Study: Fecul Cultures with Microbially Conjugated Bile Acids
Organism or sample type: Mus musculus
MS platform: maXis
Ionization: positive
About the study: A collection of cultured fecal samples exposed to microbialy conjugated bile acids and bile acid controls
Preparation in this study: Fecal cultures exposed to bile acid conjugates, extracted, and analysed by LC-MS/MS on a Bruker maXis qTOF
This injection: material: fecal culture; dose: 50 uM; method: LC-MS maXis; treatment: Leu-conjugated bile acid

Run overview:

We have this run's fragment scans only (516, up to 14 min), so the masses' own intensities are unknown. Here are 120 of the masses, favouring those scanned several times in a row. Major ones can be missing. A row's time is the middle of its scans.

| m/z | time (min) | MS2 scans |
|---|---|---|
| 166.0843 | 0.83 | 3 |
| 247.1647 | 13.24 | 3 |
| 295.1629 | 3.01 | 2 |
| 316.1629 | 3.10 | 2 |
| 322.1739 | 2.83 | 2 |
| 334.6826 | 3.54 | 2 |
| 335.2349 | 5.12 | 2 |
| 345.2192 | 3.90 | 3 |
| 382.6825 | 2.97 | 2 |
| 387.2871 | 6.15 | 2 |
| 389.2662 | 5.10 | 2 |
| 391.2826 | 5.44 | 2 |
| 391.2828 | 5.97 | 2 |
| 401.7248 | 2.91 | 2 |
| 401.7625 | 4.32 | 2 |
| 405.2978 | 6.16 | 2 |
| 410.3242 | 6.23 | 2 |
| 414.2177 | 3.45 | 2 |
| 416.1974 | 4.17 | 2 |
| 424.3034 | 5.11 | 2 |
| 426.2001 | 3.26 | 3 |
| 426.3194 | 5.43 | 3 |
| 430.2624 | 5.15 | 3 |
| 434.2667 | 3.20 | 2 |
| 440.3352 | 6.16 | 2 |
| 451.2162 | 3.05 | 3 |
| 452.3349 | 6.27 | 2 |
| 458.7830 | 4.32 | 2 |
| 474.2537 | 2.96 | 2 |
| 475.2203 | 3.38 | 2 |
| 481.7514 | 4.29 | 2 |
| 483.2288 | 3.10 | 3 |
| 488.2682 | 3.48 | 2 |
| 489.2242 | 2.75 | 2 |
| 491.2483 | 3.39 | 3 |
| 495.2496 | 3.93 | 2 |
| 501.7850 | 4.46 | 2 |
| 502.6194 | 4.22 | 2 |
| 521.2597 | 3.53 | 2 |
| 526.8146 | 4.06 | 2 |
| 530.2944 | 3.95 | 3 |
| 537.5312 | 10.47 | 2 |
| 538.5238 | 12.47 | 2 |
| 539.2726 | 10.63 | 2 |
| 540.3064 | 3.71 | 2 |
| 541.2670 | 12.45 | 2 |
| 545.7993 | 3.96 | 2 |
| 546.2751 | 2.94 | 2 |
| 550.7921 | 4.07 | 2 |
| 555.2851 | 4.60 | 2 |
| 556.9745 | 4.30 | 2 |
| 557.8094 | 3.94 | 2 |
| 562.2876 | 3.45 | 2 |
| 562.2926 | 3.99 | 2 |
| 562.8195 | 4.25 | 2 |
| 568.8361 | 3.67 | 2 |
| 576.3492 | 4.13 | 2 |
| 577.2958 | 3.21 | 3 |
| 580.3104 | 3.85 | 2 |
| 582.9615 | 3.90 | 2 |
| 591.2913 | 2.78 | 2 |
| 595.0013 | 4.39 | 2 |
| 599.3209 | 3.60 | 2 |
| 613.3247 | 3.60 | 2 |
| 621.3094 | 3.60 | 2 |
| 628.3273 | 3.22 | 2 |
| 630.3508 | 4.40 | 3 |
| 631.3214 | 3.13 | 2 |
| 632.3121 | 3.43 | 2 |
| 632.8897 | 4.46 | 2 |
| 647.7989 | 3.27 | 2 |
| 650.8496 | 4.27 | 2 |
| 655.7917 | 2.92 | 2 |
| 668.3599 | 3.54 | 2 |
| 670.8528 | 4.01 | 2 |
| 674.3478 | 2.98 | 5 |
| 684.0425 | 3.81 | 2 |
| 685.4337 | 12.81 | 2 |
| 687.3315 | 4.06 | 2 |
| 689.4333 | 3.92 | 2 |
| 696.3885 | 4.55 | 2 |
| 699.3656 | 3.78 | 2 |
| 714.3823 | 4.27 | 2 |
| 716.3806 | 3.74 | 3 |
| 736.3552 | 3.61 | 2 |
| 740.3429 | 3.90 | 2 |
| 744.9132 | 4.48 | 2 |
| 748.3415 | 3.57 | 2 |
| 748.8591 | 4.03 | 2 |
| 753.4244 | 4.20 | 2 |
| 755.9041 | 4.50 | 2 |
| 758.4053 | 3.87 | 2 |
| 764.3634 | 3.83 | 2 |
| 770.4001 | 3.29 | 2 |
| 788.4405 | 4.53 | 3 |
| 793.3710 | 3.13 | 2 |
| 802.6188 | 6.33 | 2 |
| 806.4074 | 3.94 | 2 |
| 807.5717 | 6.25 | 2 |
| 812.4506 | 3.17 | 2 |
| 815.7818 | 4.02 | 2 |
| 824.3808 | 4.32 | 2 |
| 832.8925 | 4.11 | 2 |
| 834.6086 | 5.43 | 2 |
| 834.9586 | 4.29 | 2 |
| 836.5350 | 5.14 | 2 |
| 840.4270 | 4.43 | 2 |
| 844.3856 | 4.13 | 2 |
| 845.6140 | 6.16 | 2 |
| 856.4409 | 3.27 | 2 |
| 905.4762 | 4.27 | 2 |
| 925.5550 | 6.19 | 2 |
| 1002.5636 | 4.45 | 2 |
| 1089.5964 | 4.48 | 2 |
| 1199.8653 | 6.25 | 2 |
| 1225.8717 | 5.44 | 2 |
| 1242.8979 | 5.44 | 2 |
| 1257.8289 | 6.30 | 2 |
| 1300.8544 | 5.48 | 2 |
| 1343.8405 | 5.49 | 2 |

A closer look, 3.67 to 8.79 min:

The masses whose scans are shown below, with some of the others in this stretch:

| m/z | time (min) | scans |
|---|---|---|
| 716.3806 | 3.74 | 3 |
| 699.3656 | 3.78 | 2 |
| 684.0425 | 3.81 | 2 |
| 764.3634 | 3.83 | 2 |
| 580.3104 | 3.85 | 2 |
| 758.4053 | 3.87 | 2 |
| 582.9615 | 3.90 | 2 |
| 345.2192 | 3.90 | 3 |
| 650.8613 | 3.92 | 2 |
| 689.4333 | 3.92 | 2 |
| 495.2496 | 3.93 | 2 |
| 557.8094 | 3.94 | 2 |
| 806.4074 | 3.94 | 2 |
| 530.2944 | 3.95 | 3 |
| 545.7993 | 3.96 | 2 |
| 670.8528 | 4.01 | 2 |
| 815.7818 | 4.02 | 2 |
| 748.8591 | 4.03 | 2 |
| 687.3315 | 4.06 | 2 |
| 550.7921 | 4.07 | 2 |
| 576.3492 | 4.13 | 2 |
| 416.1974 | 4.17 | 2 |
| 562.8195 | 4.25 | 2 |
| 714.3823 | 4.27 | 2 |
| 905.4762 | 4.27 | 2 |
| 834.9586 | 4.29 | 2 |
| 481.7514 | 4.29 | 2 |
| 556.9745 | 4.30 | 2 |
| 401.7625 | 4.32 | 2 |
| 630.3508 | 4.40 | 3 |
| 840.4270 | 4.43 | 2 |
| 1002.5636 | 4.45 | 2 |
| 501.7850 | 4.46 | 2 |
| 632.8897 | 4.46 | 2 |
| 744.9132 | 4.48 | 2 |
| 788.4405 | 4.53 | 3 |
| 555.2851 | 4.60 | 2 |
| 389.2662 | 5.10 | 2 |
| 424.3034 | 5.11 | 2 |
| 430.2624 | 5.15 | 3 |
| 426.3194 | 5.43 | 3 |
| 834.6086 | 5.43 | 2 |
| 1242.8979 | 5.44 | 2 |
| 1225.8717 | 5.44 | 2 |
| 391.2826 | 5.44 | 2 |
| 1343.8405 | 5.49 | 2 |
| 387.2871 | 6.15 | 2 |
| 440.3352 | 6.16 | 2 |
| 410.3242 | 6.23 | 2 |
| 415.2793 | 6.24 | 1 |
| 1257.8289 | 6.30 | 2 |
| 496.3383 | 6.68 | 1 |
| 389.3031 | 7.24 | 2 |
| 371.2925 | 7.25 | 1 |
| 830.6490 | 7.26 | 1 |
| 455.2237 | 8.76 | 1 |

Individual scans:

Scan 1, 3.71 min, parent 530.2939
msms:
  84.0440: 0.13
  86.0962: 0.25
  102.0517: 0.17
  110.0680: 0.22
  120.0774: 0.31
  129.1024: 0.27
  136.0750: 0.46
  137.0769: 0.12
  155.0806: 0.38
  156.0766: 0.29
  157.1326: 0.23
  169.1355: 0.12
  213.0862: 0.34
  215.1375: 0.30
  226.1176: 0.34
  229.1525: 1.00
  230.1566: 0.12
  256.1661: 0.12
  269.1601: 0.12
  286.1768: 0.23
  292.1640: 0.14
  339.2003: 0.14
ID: Fragments with one fitting formula: 129.1024 C6H13N2O+, 86.0962 C5H12N+, 84.0440 C4H6NO+. Commonly read as 86.0962 (leucine or isoleucine immonium), though other structures fit.

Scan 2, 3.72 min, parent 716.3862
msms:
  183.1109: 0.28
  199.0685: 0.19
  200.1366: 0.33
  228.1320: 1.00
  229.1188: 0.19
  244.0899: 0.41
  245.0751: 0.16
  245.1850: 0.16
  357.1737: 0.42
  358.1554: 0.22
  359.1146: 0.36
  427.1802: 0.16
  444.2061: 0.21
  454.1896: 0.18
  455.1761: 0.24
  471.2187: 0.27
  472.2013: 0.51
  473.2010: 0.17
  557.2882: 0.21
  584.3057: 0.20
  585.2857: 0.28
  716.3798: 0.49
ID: C31H54N7O12+; most likely C31H53N7O12 as [M+H]+. No structure assigned. Estimated probability 0.78.
Annotated peaks:
- 183.1109: C9H15N2O2+
- 199.0685: C8H11N2O4+
- 200.1366: C9H18N3O2+
- 228.1320: C10H18N3O3+
- 245.1850: C12H25N2O3+
- 455.1761: C19H27N4O9+
- 472.2013: C19H30N5O9+
- 716.3798: precursor

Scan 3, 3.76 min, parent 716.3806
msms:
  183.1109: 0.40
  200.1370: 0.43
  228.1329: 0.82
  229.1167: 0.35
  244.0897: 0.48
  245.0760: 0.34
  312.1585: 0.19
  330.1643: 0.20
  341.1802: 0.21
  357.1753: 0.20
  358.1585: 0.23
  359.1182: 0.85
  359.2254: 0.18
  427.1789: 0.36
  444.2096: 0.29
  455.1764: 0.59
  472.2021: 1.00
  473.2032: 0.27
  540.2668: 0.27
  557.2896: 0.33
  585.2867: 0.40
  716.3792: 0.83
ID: C31H54N7O12+; most likely C31H53N7O12 as [M+H]+. No structure assigned. Estimated probability 0.80.
Annotated peaks:
- 183.1109: C9H15N2O2+
- 200.1370: C9H18N3O2+
- 228.1329: C10H18N3O3+
- 244.0897: C9H14N3O5+
- 359.2254: C16H31N4O5+
- 455.1764: C19H27N4O9+
- 472.2021: C19H30N5O9+
- 716.3792: precursor

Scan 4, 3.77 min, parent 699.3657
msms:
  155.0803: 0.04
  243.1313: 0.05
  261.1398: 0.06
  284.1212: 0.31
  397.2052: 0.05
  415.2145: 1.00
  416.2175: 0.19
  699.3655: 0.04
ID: Not annotated.

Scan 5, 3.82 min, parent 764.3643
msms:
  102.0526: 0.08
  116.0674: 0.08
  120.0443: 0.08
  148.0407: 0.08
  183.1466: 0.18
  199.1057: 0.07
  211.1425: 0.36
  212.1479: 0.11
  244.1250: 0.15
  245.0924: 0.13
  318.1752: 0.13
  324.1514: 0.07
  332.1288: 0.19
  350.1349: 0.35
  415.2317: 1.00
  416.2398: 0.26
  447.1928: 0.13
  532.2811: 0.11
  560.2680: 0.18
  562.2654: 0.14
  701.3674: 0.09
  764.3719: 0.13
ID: Ion formula probably C35H54N7O10S+. Estimated probability 0.69.
Possible structures for C35H53N7O10S [M+H]+ (probability):
- CC(C)CC(NC(=O)C1CCCN1C(=O)C(CCS(C)=O)NC(=O)C(NC(=O)C(N)C(C)O)C(C)O)C(=O)NC(Cc1c[nH]c2ccccc12)C(=O)O (in silico) 0.11
- CCC(C)C(NC(=O)C1CCCN1C(=O)C(CCS(C)=O)NC(=O)C(NC(=O)C(N)C(C)O)C(C)O)C(=O)NC(Cc1c[nH]c2ccccc12)C(=O)O (in silico) 0.04
- none of these 0.85
Annotated peaks:
- 120.0443: C7H6NO+
- 148.0407: C5H10NO2S+
- 183.1466: C10H19N2O+
- 199.1057: C9H15N2O3+
- 211.1425: C11H19N2O2+
- 318.1752: C12H24N5O5+

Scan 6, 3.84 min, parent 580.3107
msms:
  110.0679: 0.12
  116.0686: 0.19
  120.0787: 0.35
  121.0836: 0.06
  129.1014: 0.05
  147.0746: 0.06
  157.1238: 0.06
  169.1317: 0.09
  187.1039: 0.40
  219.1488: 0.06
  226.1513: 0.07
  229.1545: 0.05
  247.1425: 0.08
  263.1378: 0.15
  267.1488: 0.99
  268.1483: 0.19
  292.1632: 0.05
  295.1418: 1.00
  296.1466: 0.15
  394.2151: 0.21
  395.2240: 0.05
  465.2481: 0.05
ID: [M+H]+ of C31H41N5O6; probably CC(NC(=O)C(NC(=O)C(Cc1ccccc1)NC(=O)C(N)Cc1ccccc1)C(C)C)C(=O)N1CCCC1C(=O)O or a near isomer. Estimated probability 0.76. Likely class: Polypeptides.
Annotated peaks:
- 116.0686: C5H10NO2+
- 120.0787: C8H10N+
- 129.1014: C6H13N2O+
- 147.0746: C5H11N2O3+
- 169.1317: C9H17N2O+
- 219.1488: C13H19N2O+
- 226.1513: C11H20N3O2+
- 247.1425: C14H19N2O2+
- 263.1378: C14H19N2O3+
- 267.1488: C17H19N2O+
- 268.1483: C9H22N3O6+
- 292.1632: C15H22N3O3+
- 295.1418: C18H19N2O2+
- 394.2151: C28H28NO+
- 395.2240: C19H31N4O5+ (loss of C12H11NO)

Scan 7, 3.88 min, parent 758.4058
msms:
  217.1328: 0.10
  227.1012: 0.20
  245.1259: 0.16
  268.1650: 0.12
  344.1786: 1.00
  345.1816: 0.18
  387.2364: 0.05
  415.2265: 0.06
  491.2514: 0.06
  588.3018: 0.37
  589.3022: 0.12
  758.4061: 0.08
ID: C37H56N7O10+; most likely C37H55N7O10 as [M+H]+. No structure assigned. Estimated probability 0.88. Likely class: Carboxylic acids and derivatives.
Possible structures for C37H55N7O10 [M+H]+ (probability):
- CC(NC(=O)C(N)C(C)C)C(=O)N1CCCC1C(=O)NC(Cc1ccccc1)C(=O)N1CCCC1C(=O)NC(CCC(=O)O)C(=O)NC(C(=O)O)C(C)C (in silico) 0.22
- none of these 0.78
Annotated peaks:
- 217.1328: C13H17N2O+
- 245.1259: C14H17N2O2+
- 758.4061: precursor

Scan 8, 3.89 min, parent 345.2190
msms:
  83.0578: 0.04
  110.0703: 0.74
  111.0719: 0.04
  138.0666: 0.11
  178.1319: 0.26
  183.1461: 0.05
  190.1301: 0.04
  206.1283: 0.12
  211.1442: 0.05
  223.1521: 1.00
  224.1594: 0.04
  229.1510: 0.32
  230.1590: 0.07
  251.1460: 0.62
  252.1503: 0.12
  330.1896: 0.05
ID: Likely magnesium adduct ion: MgC13H34N2O5Na+. Estimated probability 0.51.

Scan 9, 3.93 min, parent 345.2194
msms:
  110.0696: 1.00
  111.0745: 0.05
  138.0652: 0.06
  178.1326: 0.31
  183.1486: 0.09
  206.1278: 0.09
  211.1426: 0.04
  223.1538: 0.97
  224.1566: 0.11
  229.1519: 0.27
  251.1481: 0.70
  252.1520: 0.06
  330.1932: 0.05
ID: Likely magnesium adduct ion: MgC13H34N2O5Na+. Estimated probability 0.51.

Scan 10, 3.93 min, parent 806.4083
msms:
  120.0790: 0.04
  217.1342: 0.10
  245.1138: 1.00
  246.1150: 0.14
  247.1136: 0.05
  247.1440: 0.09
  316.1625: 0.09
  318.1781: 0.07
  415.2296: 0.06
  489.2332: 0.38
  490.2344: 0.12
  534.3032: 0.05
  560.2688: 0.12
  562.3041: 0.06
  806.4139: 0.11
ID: Tentatively CC(NC(=O)C(NC(=O)C(N)Cc1ccccc1)C(C)C)C(=O)N1CCCC1C(=O)NC(Cc1ccccc1)C(=O)N1CCCC1C(=O)NC(CCC(=O)O)C(=O)O or a related isomer (C41H55N7O10, [M+H]+). Estimated probability 0.58. Likely class: Carboxylic acids and derivatives.
Annotated peaks:
- 120.0790: C8H10N+
- 316.1625: C17H22N3O3+
- 318.1781: C17H24N3O3+

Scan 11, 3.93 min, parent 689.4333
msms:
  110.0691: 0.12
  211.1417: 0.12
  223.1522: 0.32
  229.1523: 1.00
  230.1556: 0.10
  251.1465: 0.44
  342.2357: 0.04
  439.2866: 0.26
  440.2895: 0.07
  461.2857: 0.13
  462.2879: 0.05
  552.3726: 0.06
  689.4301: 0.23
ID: C34H57N8O7+; most likely C34H56N8O7 as [M+H]+. No structure assigned. Estimated probability 0.97.
Possible structures for C34H56N8O7 [M+H]+ (probability):
- CC(C)CC(NC(=O)C1CCCN1C(=O)C(CC(C)C)NC(=O)C1CCCN1C(=O)C(CC(C)C)NC(=O)C(N)Cc1cnc[nH]1)C(=O)O 0.28
- none of these 0.72
Annotated peaks:
- 110.0691: C5H8N3+
- 211.1417: C11H19N2O2+
- 229.1523: C11H21N2O3+
- 689.4301: precursor

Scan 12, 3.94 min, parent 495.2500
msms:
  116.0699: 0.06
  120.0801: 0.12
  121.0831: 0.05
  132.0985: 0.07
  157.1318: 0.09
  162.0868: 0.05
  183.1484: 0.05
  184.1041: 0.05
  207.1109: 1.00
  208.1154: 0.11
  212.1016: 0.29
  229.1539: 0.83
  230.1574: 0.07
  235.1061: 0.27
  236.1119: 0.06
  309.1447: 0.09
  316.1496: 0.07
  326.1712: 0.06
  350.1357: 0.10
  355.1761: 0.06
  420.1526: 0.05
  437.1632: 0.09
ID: Fragments with one fitting formula: 120.0801 C8H10N+, 116.0699 C5H10NO2+.

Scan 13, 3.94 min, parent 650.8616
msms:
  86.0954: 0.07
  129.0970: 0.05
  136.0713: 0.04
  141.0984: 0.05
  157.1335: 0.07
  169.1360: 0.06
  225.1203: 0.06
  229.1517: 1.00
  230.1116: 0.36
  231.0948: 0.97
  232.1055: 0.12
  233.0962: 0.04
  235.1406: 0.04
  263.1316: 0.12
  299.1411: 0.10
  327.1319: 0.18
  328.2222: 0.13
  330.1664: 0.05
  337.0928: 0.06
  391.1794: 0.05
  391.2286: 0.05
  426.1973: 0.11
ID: Fragments with one fitting formula: 157.1335 C8H17N2O+, 86.0954 C5H12N+.

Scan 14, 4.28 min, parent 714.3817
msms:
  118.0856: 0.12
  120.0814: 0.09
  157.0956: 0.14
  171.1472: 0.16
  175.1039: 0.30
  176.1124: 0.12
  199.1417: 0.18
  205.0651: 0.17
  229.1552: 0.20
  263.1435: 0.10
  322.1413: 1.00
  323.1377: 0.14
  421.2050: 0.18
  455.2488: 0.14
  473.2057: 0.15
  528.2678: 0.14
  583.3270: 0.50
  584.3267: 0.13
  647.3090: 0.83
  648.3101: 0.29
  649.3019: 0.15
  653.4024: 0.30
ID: Fragments with one fitting formula: 118.0856 C5H12NO2+.

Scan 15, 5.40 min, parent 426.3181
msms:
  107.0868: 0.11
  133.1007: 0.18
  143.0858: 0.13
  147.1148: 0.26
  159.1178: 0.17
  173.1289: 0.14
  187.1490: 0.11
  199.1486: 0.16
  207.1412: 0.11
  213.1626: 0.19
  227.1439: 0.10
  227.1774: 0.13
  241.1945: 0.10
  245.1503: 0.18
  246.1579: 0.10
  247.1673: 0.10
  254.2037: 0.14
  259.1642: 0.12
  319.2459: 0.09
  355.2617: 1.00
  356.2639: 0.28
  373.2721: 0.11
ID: [M+NH4]+ of C24H40O5; probably cholic acid, CC(CCC(=O)O)C1CCC2C3C(O)CC4CC(O)CCC4(C)C3CC(O)C12C or a near isomer. Estimated probability 0.83. Likely class: Steroids and steroid derivatives. This scan alone may not settle the call.
Possible structures for C24H40O5 [M+NH4]+ (probability):
- cholic acid, CC(CCC(=O)O)C1CCC2C3C(O)CC4CC(O)CCC4(C)C3CC(O)C12C 0.35
- Muricholic acid, CC(CCC(=O)O)C1CCC2C3C(O)C(O)C4CC(O)CCC4(C)C3CCC12C 0.08
- avicholic acid, CC(CCC(=O)O)C1C(O)CC2C3C(O)CC4CC(O)CCC4(C)C3CCC21C 0.04
- CC(CCC(=O)O)C1CC2C3C(O)CC4CC(O)CCC4(C)C3CC(O)C2(C)C1 0.04
- 1,3,12-Trihydroxycholan-24-oic acid, CC(CCC(=O)O)C1CCC2C3CCC4CC(O)CC(O)C4(C)C3CC(O)C12C 0.04
- none of these 0.45
Annotated peaks:
- 133.1007: C10H13+
- 147.1148: C11H15+
- 213.1626: C16H21+
- 227.1774: C17H23+
- 319.2459: C17H35O5+ (loss of C7H9N)
- 355.2617: C24H35O2+
- 373.2721: C24H37O3+ (loss of 2 H2O + NH3)

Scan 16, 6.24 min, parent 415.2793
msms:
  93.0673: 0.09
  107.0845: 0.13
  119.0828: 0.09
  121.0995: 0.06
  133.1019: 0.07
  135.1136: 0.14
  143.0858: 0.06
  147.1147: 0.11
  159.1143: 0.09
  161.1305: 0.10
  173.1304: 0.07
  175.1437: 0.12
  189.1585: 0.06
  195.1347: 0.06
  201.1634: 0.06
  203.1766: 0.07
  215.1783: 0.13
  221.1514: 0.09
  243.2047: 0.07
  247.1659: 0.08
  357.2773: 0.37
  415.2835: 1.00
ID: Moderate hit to Deoxycholic acid, CC(CCC(=O)O)C1CCC2C3CCC4CC(O)CCC4(C)C3CC(O)C12C; C24H40O4 as [M+Na]+. The formula is firmer than the structure. Alternative with the same formula: CC(CCC(=O)O)C1CCC2C3CCC4C(O)C(O)CCC4(C)C3CCC12C. Compound class: Steroids and steroid derivatives.
Annotated peaks:
- 107.0845: C8H11+
- 121.0995: C9H13+
- 147.1147: C11H15+
- 161.1305: C12H17+
- 173.1304: C13H17+
- 201.1634: C15H21+
- 215.1783: C16H23+
- 221.1514: C14H21O2+ (loss of C10H19NaO2)
- 357.2773: C24H37O2+

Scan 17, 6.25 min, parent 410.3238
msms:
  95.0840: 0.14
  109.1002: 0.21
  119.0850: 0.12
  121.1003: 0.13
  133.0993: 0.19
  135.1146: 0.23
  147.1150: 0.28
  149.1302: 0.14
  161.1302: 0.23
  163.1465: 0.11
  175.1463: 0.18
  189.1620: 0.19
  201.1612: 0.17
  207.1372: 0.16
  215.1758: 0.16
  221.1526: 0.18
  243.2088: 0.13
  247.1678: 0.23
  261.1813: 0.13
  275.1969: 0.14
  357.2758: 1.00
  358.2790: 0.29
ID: Appears at about the same time as scan 16, and together they fit one molecule, C24H40O4, as [M+Na]+ there and [M+NH4]+ here. [M+NH4]+ of C24H40O4; probably Deoxycholic acid, CC(CCC(=O)O)C1CCC2C3CCC4CC(O)CCC4(C)C3CC(O)C12C or a near isomer. Estimated probability 0.84. Likely class: Steroids and steroid derivatives.
Possible structures for C24H40O4 [M+NH4]+ (probability):
- Deoxycholic acid, CC(CCC(=O)O)C1CCC2C3CCC4CC(O)CCC4(C)C3CC(O)C12C 0.41
- Hyodeoxycholic acid, CC(CCC(=O)O)C1CCC2C3CC(O)C4CC(O)CCC4(C)C3CCC12C 0.08
- ChenoDeoxyCholic acid, CC(CCC(=O)O)C1CCC2C3C(O)CC4CC(O)CCC4(C)C3CCC12C 0.08
- CC(CCC(=O)O)C1CCC2C3CCC4CC(O)CCC4(C)C3C(O)CC12C 0.04
- 11beta,12beta-Dihydroxy-5beta-cholan-24-oic Acid, CC(CCC(=O)O)C1CCC2C3CCC4CCCCC4(C)C3C(O)C(O)C12C 0.04
- none of these 0.35
Annotated peaks:
- 95.0840: C7H11+
- 109.1002: C8H13+
- 119.0850: C9H11+
- 121.1003: C9H13+
- 133.0993: C10H13+
- 135.1146: C10H15+
- 147.1150: C11H15+
- 149.1302: C11H17+
- 161.1302: C12H17+
- 163.1465: C12H19+
- 175.1463: C13H19+
- 189.1620: C14H21+
- 201.1612: C15H21+
- 207.1372: C13H19O2+
- 215.1758: C16H23+
- 221.1526: C14H21O2+ (loss of C10H23NO2)
- 357.2758: C24H37O2+ (loss of 2 H2O + NH3)

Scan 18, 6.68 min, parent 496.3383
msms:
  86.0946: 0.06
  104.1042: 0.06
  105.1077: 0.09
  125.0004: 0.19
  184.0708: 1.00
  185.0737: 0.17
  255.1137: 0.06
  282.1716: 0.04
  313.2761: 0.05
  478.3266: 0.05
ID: Ion formula C24H51NO7P+; adduct and structure open. Estimated probability 0.99. Likely class: Glycerophospholipids.
Annotated peaks:
- 86.0946: C5H12N+
- 184.0708: C5H15NO4P+
- 478.3266: C24H49NO6P+ (loss of H2O)

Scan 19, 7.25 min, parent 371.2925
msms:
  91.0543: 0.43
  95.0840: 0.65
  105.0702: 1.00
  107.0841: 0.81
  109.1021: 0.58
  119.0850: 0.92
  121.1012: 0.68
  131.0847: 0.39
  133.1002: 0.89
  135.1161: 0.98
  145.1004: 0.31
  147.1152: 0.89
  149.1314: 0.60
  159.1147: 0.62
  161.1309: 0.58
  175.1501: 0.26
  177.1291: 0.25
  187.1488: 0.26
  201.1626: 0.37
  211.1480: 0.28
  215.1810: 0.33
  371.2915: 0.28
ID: Ion formula C25H39O2+; adduct and structure open. Estimated probability 1.00. Likely class: Steroids and steroid derivatives.
Annotated peaks:
- 91.0543: C7H7+
- 95.0840: C7H11+
- 105.0702: C8H9+
- 107.0841: C8H11+
- 119.0850: C9H11+
- 121.1012: C9H13+
- 131.0847: C10H11+
- 133.1002: C10H13+
- 135.1161: C10H15+
- 145.1004: C11H13+
- 147.1152: C11H15+
- 149.1314: C11H17+
- 159.1147: C12H15+
- 161.1309: C12H17+
- 201.1626: C15H21+ (loss of C10H18O2)
- 211.1480: C16H19+ (loss of C9H20O2)
- 371.2915: precursor

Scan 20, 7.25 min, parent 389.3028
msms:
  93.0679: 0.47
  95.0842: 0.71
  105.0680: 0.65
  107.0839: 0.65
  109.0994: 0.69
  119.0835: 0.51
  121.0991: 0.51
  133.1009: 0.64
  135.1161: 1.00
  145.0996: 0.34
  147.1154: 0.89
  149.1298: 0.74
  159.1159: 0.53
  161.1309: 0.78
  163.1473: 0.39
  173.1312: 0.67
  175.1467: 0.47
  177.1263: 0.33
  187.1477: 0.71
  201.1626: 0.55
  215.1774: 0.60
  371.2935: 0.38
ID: Ion formula C25H41O3+; adduct and structure open. Estimated probability 1.00. Likely class: Steroids and steroid derivatives.
Annotated peaks:
- 93.0679: C7H9+
- 95.0842: C7H11+
- 105.0680: C8H9+
- 107.0839: C8H11+
- 109.0994: C8H13+
- 119.0835: C9H11+
- 121.0991: C9H13+
- 133.1009: C10H13+
- 135.1161: C10H15+
- 145.0996: C11H13+
- 147.1154: C11H15+
- 149.1298: C11H17+
- 159.1159: C12H15+
- 161.1309: C12H17+
- 163.1473: C12H19+
- 173.1312: C13H17+
- 175.1467: C13H19+
- 177.1263: C12H17O+
- 187.1477: C14H19+
- 201.1626: C15H21+ (loss of C10H20O3)
- 215.1774: C16H23+ (loss of C9H18O3)
- 371.2935: C25H39O2+ (loss of H2O)

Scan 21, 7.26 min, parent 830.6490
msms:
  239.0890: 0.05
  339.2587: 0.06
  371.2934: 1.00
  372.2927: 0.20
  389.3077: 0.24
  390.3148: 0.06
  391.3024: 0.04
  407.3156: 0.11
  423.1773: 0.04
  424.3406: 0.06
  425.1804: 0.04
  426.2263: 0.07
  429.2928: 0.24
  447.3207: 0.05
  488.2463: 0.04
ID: Ion formula probably C50H88NO8+. Another ion of the same compound would help confirm this. Estimated probability 0.74.
Annotated peaks:
- 239.0890: C12H15O5+
- 371.2934: C25H39O2+
- 391.3024: C21H43O6+
- 424.3406: C25H46NO4+
- 426.2263: C25H32NO5+
- 429.2928: C27H41O4+
- 447.3207: C31H43O2+

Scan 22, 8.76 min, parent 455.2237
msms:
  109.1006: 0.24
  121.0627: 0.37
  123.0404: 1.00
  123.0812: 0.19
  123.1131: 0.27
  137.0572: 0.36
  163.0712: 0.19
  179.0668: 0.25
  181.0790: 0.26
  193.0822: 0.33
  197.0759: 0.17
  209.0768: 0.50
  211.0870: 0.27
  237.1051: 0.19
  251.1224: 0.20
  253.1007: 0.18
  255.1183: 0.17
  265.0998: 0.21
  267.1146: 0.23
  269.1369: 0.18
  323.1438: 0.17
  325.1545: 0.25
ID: Ion formula probably C21H36NaO9+. This spectrum alone may not be enough to confirm it. Estimated probability 0.61.
Annotated peaks:
- 109.1006: C8H13+
- 123.0404: C5H8NaO2+
- 163.0712: C8H12NaO2+
- 179.0668: C8H12NaO3+
- 193.0822: C9H14NaO3+
- 197.0759: C8H14NaO4+
- 209.0768: C9H14NaO4+
- 251.1224: C12H20NaO4+
- 253.1007: C11H18NaO5+
- 269.1369: C14H21O5+ (loss of C7H15NaO4)
- 323.1438: C15H24NaO6+ (loss of C6H12O3)

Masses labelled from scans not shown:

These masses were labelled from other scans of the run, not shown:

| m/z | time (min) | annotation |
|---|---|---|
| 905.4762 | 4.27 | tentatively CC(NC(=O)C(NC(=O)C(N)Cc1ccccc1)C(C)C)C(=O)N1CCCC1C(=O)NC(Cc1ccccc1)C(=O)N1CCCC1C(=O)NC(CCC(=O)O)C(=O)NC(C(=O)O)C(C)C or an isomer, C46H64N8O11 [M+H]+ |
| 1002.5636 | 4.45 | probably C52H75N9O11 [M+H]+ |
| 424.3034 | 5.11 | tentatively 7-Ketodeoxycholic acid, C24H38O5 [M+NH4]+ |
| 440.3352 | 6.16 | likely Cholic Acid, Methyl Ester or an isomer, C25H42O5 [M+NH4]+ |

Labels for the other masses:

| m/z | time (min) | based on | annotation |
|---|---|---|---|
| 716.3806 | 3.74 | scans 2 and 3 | probably C31H53N7O12 [M+H]+ |
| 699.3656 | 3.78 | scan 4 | unknown |
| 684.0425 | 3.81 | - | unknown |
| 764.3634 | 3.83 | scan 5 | tentatively C35H54N7O10S+ |
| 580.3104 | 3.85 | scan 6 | likely CC(NC(=O)C(NC(=O)C(Cc1ccccc1)NC(=O)C(N)Cc1ccccc1)C(C)C)C(=O)N1CCCC1C(=O)O or an isomer, C31H41N5O6 [M+H]+ |
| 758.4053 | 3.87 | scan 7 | probably C37H55N7O10 [M+H]+ |
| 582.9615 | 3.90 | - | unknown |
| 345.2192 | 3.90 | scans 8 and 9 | probably a magnesium adduct ion |
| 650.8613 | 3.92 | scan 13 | unknown |
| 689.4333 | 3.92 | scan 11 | probably C34H56N8O7 [M+H]+ |
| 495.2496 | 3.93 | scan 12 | unknown |
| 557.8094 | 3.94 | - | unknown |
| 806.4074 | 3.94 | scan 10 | tentatively CC(NC(=O)C(NC(=O)C(N)Cc1ccccc1)C(C)C)C(=O)N1CCCC1C(=O)NC(Cc1ccccc1)C(=O)N1CCCC1C(=O)NC(CCC(=O)O)C(=O)O or an isomer, C41H55N7O10 [M+H]+ |
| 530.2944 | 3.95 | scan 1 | unknown |
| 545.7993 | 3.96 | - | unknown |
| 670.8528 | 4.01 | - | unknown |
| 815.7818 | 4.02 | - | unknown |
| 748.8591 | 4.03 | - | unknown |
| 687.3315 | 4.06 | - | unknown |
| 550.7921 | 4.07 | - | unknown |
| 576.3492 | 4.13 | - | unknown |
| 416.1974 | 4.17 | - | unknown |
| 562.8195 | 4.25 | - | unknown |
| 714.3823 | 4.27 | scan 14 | unknown |
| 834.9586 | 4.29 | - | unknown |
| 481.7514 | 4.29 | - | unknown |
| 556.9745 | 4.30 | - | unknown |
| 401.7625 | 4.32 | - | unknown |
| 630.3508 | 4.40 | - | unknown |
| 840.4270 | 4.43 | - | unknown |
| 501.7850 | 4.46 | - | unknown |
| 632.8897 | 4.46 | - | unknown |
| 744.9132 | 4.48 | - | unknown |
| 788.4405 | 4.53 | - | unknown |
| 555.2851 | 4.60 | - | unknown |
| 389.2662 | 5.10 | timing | probably [M+H-H2O]+ of the molecule that gives 424.3034 (tentatively 7-Ketodeoxycholic acid) |
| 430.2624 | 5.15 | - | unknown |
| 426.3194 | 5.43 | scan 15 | likely cholic acid or an isomer, C24H40O5 [M+NH4]+ |
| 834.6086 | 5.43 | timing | probably [2M+NH4]+ of the molecule that gives 426.3194 (likely cholic acid or an isomer) |
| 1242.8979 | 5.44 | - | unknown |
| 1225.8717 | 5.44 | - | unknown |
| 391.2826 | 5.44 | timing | probably [M+H-H2O]+ of the molecule that gives 426.3194 (likely cholic acid or an isomer) |
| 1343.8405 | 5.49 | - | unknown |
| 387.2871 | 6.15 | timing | probably [M+H-2H2O]+ of the molecule that gives 440.3352 (likely Cholic Acid, Methyl Ester or an isomer) |
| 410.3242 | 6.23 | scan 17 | likely Deoxycholic acid or an isomer, C24H40O4 [M+NH4]+ |
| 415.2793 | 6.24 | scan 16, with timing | probably [M+Na]+ of the molecule that gives 410.3242 (likely Deoxycholic acid or an isomer) |
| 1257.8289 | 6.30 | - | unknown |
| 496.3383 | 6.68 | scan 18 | C24H51NO7P+ |
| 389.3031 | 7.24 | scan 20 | C25H41O3+ |
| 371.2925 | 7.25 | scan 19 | C25H39O2+ |
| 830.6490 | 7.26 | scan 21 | tentatively C50H88NO8+ |
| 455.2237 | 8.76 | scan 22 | tentatively C21H36NaO9+ |

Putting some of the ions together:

- At 5.11 min, 2 masses probably come from one molecule, tentatively 7-Ketodeoxycholic acid (C24H38O5): 424.3034 [M+NH4]+ and 389.2662 [M+H-H2O]+.
- At 5.43 min, 3 masses probably come from one molecule, likely cholic acid or an isomer (C24H40O5): 426.3194 [M+NH4]+, 391.2826 [M+H-H2O]+ and 834.6086 [2M+NH4]+.
- At 6.16 min, 2 masses probably come from one molecule, likely Cholic Acid, Methyl Ester or an isomer (C25H42O5): 440.3352 [M+NH4]+ and 387.2871 [M+H-2H2O]+.
- At 6.23 min, 2 masses probably come from one molecule, likely Deoxycholic acid or an isomer (C24H40O4): 410.3242 [M+NH4]+ and 415.2793 [M+Na]+.